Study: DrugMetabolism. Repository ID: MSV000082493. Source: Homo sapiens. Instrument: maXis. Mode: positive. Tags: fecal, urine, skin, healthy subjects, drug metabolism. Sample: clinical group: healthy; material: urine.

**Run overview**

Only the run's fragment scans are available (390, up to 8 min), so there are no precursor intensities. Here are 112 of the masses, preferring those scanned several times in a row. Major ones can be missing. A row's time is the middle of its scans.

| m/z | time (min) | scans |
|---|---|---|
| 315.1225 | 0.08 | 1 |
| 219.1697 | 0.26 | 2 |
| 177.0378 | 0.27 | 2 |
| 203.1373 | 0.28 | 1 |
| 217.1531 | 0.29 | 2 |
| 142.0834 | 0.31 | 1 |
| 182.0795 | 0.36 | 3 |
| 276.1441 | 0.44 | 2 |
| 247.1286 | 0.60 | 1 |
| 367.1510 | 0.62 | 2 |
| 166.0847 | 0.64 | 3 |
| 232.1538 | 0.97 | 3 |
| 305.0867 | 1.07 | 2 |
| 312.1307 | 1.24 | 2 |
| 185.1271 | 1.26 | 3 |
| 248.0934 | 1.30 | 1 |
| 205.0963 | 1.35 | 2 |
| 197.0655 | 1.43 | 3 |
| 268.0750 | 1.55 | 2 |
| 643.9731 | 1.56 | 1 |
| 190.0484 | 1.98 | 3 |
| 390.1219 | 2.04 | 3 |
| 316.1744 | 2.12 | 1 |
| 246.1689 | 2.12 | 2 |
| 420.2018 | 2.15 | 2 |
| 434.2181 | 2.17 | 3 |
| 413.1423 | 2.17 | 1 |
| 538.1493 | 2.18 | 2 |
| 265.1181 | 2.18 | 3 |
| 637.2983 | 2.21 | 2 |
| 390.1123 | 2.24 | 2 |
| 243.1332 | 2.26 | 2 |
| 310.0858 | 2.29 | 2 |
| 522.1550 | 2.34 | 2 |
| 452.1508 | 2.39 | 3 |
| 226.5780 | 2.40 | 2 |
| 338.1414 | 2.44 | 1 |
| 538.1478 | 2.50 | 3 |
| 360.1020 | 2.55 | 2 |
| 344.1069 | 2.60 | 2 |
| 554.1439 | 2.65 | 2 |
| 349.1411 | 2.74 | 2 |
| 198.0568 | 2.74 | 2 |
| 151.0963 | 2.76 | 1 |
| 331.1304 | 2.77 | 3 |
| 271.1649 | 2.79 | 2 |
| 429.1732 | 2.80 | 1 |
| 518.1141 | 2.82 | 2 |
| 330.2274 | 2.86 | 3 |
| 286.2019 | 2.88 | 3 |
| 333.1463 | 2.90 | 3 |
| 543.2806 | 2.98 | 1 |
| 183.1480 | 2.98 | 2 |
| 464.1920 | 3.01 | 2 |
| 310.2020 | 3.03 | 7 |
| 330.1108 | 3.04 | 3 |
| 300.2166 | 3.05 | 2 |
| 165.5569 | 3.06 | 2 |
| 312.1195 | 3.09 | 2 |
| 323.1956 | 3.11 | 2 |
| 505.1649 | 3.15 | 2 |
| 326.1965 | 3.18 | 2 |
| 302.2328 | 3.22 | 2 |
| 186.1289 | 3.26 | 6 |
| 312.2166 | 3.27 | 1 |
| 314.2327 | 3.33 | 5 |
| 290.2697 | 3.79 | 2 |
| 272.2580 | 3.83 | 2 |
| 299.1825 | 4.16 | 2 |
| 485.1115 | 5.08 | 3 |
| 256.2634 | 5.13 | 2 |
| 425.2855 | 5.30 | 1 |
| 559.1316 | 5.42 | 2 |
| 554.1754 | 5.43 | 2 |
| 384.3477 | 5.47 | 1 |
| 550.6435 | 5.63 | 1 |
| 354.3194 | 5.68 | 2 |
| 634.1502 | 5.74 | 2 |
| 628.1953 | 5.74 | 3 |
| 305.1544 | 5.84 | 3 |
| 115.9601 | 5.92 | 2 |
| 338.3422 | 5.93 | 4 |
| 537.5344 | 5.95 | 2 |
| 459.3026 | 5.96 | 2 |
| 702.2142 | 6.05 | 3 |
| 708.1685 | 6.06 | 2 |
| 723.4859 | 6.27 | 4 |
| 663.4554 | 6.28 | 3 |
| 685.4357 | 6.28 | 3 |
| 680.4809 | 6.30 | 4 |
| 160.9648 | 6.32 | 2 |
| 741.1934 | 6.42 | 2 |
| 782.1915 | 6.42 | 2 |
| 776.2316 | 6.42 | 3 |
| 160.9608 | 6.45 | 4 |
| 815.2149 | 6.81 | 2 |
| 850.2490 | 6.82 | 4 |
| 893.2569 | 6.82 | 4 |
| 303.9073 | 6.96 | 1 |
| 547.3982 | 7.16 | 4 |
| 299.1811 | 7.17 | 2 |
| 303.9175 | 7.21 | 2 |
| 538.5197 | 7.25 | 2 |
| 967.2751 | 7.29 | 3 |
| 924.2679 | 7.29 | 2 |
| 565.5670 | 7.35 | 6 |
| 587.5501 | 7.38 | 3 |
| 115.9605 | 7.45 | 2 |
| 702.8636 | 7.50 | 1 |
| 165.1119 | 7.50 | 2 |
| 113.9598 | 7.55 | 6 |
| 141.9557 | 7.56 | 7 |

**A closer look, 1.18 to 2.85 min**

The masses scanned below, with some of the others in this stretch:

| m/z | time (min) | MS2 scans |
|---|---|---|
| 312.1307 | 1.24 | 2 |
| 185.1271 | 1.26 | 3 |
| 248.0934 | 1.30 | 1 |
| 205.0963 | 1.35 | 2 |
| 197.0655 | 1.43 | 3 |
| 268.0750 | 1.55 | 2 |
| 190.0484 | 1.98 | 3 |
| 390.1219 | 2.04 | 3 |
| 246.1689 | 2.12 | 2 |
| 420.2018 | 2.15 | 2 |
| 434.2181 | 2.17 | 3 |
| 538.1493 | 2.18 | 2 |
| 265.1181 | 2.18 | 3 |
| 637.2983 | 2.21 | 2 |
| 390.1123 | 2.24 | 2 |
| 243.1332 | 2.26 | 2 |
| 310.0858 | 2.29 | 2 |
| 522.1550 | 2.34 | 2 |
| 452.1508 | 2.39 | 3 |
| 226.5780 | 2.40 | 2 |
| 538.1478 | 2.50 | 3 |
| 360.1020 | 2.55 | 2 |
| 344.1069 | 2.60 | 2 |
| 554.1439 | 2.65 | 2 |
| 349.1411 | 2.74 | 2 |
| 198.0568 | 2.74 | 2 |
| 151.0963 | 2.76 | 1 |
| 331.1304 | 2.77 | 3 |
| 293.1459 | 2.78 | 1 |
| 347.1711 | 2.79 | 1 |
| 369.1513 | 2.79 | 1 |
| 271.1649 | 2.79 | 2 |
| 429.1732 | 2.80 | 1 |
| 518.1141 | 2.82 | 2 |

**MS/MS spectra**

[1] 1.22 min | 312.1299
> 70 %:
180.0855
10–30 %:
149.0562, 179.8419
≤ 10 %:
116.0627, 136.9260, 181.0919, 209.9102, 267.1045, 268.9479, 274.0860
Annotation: Tentatively N2,N2-Dimethylguanosine, CN(C)c1nc2c(ncn2C2OC(CO)C(O)C2O)c(=O)[nH]1 or a related isomer (C12H17N5O5, [M+H]+). Confidence 0.54.
Ranked candidates for C12H17N5O5 [M+H]+: N2,N2-Dimethylguanosine, CN(C)c1nc2c(ncn2C2OC(CO)C(O)C2O)c(=O)[nH]1, p=47%; something else, p=53%
Fragment ions: 181.0919 C4H13N4O4+; 149.0562 C4H9N2O4+

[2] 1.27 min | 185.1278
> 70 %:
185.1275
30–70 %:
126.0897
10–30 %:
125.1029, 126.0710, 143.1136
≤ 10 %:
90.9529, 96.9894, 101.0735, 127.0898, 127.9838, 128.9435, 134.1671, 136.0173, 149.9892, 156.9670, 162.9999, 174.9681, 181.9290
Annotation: C9H17N2O2+; most likely C9H16N2O2 as [M+H]+. No structure assigned. A better scan would help confirm this. Confidence 0.83.
Ranked candidates for C9H16N2O2 [M+H]+: N-[3-(2-oxopyrrolidin-1-yl)propyl]acetamide, CC(=O)NCCCN1CCCC1=O, p=40%; something else, p=60%
Fragment ions: 185.1275 C9H17N2O2+ (precursor); 126.0897 C7H12NO+

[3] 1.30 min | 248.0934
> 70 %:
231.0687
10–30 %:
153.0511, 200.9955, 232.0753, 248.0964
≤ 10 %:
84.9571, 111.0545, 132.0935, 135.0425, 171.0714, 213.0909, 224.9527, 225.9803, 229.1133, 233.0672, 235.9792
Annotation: Tentative composition C10H18NO4S+. A better scan would help confirm this. Confidence 0.82.
Fragment ions: 248.0964 C10H18NO4S+ (precursor); 231.0687 C10H15O4S+; 135.0425 C8H7O2+

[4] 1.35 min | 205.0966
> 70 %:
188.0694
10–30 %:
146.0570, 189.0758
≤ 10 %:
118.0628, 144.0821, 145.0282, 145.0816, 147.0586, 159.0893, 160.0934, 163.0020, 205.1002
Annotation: [M+H]+ of C11H12N2O2, probably Tryptophan, NC(Cc1c[nH]c2ccccc12)C(=O)O. Confidence 0.72. Class: Indoles and derivatives. A better scan would help confirm this.
Ranked candidates for C11H12N2O2 [M+H]+: Tryptophan, NC(Cc1c[nH]c2ccccc12)C(=O)O, p=72%; something else, p=28%
Fragment ions: 188.0694 C11H10NO2+; 159.0893 C10H11N2+ tryptophan immonium

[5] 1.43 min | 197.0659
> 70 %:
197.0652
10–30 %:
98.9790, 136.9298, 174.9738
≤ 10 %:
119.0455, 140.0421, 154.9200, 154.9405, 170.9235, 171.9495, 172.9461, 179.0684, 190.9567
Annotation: Tentative composition C7H9N4O3+. A better scan would help confirm this.

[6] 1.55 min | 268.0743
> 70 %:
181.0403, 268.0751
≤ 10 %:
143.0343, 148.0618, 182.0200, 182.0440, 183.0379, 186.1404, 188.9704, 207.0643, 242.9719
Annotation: Tentatively COc1ccc2nc(SCC(N)C(=O)O)[nH]c2c1 (C11H13N3O3S, [M+H]+). Confidence 0.69.
Ranked candidates for C11H13N3O3S [M+H]+: COc1ccc2nc(SCC(N)C(=O)O)[nH]c2c1, p=69%; something else, p=31%

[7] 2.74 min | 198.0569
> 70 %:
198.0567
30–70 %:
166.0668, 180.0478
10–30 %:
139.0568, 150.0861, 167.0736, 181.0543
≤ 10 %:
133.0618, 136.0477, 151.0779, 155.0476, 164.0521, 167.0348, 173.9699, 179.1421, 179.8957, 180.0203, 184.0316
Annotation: Tentative composition C9H12NO2S+.

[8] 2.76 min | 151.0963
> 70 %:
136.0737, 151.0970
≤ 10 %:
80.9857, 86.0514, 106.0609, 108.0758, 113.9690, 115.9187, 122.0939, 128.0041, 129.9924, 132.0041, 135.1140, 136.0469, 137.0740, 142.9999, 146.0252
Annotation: Tentative composition C6H15O4+. A better scan would help confirm this. Confidence 0.72.
Ranked candidates for C6H14O4 [M+H]+: Triethylene glycol, OCCOCCOCCO, p=9%; 4-(hydroxymethyl)pentane-1,2,5-triol, OCC(O)CC(CO)CO, p=3%; something else, p=88%

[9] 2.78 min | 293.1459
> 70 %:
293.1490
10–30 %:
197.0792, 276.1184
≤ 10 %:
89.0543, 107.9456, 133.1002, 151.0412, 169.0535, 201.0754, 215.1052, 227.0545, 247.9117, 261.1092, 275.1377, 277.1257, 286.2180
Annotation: Tentative composition C13H22N2NaO4+. A better scan would help confirm this. Confidence 0.87.
Fragment ions: 293.1490 C13H22N2NaO4+ (precursor); 276.1184 C13H19NNaO4+; 275.1377 C13H20N2NaO3+; 215.1052 C12H16NaO2+; 133.1002 C10H13+

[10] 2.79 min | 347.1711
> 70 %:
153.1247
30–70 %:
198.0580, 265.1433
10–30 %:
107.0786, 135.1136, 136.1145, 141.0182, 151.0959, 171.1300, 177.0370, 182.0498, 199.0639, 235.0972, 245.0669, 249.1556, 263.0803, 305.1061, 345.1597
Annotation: Tentative composition C16H27O8+. A better scan would help confirm this. Some main peaks are unassigned, so the spectrum may be mixed.

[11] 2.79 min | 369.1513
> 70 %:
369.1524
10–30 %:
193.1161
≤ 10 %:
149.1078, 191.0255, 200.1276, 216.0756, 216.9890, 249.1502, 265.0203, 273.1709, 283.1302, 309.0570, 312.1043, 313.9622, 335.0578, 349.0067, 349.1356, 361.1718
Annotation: Tentative composition C16H26NaO8+. A better scan would help confirm this.

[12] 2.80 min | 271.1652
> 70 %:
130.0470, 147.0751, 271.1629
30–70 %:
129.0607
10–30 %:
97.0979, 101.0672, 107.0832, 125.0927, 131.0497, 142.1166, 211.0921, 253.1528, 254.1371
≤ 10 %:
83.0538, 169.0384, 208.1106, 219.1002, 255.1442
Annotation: The ion is C13H23N2O4+. A better scan would help confirm this.

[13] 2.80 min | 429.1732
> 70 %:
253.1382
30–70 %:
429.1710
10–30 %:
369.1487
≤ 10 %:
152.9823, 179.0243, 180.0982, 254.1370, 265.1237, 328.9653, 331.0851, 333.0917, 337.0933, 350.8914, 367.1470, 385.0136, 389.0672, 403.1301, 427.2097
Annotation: C18H30NaO10+; most likely C18H30O10 as [M+Na]+. No structure assigned. A better scan would help confirm this. Confidence 0.88.
Fragment ions: 429.1710 C18H30NaO10+ (precursor); 369.1487 C16H26NaO8+; 253.1382 C12H22NaO4+

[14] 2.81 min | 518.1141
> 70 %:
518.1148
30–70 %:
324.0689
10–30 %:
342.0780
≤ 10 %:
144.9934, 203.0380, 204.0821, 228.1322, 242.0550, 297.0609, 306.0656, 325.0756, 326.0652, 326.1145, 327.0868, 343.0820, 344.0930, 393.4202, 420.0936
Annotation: Tentatively 1-hydroxymidazolam beta-glucuronide, O=C(O)C1OC(OCc2ncc3n2-c2ccc(Cl)cc2C(c2ccccc2F)=NC3)C(O)C(O)C1O or a related isomer (C24H21ClFN3O7, [M+H]+). Confidence 0.50. Class: Benzodiazepines.
Ranked candidates for C24H21ClFN3O7 [M+H]+: 1-hydroxymidazolam beta-glucuronide, O=C(O)C1OC(OCc2ncc3n2-c2ccc(Cl)cc2C(c2ccccc2F)=NC3)C(O)C(O)C1O, p=40%; 4-hydroxymidazolam beta-glucuronide, Cc1ncc2n1-c1ccc(Cl)cc1C(c1ccccc1F)=NC2OC1OC(C(=O)O)C(O)C(O)C1O, p=18%; O=C(O)C1OC(OCc2cnc3n2-c2ccc(Cl)cc2C(c2ccccc2F)=NC3)C(O)C(O)C1O, p=12%; something else, p=30%
Fragment ions: 518.1148 C24H22ClFN3O7+ (precursor); 324.0689 C18H12ClFN3+; 204.0821 C12H11FNO+; 144.9934 C5H2FO4+

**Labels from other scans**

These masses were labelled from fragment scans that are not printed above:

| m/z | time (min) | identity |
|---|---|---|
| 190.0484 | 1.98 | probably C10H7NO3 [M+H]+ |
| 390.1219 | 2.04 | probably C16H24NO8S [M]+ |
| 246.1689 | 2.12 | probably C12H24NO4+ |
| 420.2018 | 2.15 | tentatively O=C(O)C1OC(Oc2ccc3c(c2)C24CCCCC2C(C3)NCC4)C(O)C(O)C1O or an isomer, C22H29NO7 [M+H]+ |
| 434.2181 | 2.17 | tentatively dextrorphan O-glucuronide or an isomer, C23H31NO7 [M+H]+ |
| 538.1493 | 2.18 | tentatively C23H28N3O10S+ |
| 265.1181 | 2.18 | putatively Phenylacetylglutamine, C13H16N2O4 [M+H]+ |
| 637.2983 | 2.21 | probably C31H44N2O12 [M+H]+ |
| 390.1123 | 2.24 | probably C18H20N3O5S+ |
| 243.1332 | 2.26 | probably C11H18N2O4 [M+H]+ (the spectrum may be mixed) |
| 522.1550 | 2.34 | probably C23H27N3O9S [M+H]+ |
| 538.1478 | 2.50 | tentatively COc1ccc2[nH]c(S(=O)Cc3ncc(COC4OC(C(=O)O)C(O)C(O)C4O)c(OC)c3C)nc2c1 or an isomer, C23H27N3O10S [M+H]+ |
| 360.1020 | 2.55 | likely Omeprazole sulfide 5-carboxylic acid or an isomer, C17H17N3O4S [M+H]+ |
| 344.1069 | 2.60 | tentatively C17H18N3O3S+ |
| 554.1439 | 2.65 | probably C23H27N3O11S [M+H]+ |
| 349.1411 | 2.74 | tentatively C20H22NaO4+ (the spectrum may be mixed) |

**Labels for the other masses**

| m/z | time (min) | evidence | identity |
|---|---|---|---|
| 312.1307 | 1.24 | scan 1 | tentatively N2,N2-Dimethylguanosine or an isomer, C12H17N5O5 [M+H]+ |
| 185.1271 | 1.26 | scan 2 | probably C9H16N2O2 [M+H]+ |
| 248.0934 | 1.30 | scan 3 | tentatively C10H18NO4S+ |
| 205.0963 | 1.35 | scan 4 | likely Tryptophan, C11H12N2O2 [M+H]+ |
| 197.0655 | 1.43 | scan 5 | tentatively C7H9N4O3+ |
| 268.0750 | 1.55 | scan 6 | tentatively COc1ccc2nc(SCC(N)C(=O)O)[nH]c2c1, C11H13N3O3S [M+H]+ |
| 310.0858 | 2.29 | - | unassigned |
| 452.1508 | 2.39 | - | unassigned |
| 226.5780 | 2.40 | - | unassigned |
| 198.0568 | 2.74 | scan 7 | tentatively C9H12NO2S+ |
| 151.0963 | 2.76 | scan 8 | tentatively C6H15O4+ |
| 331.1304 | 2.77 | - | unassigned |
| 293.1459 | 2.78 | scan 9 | tentatively C13H22N2NaO4+ |
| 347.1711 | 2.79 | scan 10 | tentatively C16H27O8+ (the spectrum may be mixed) |
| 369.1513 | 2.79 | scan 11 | tentatively C16H26NaO8+ |
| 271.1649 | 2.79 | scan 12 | probably C13H23N2O4+ |
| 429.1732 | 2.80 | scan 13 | probably C18H30O10 [M+Na]+ |
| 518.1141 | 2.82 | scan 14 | tentatively 1-hydroxymidazolam beta-glucuronide or an isomer, C24H21ClFN3O7 [M+H]+ |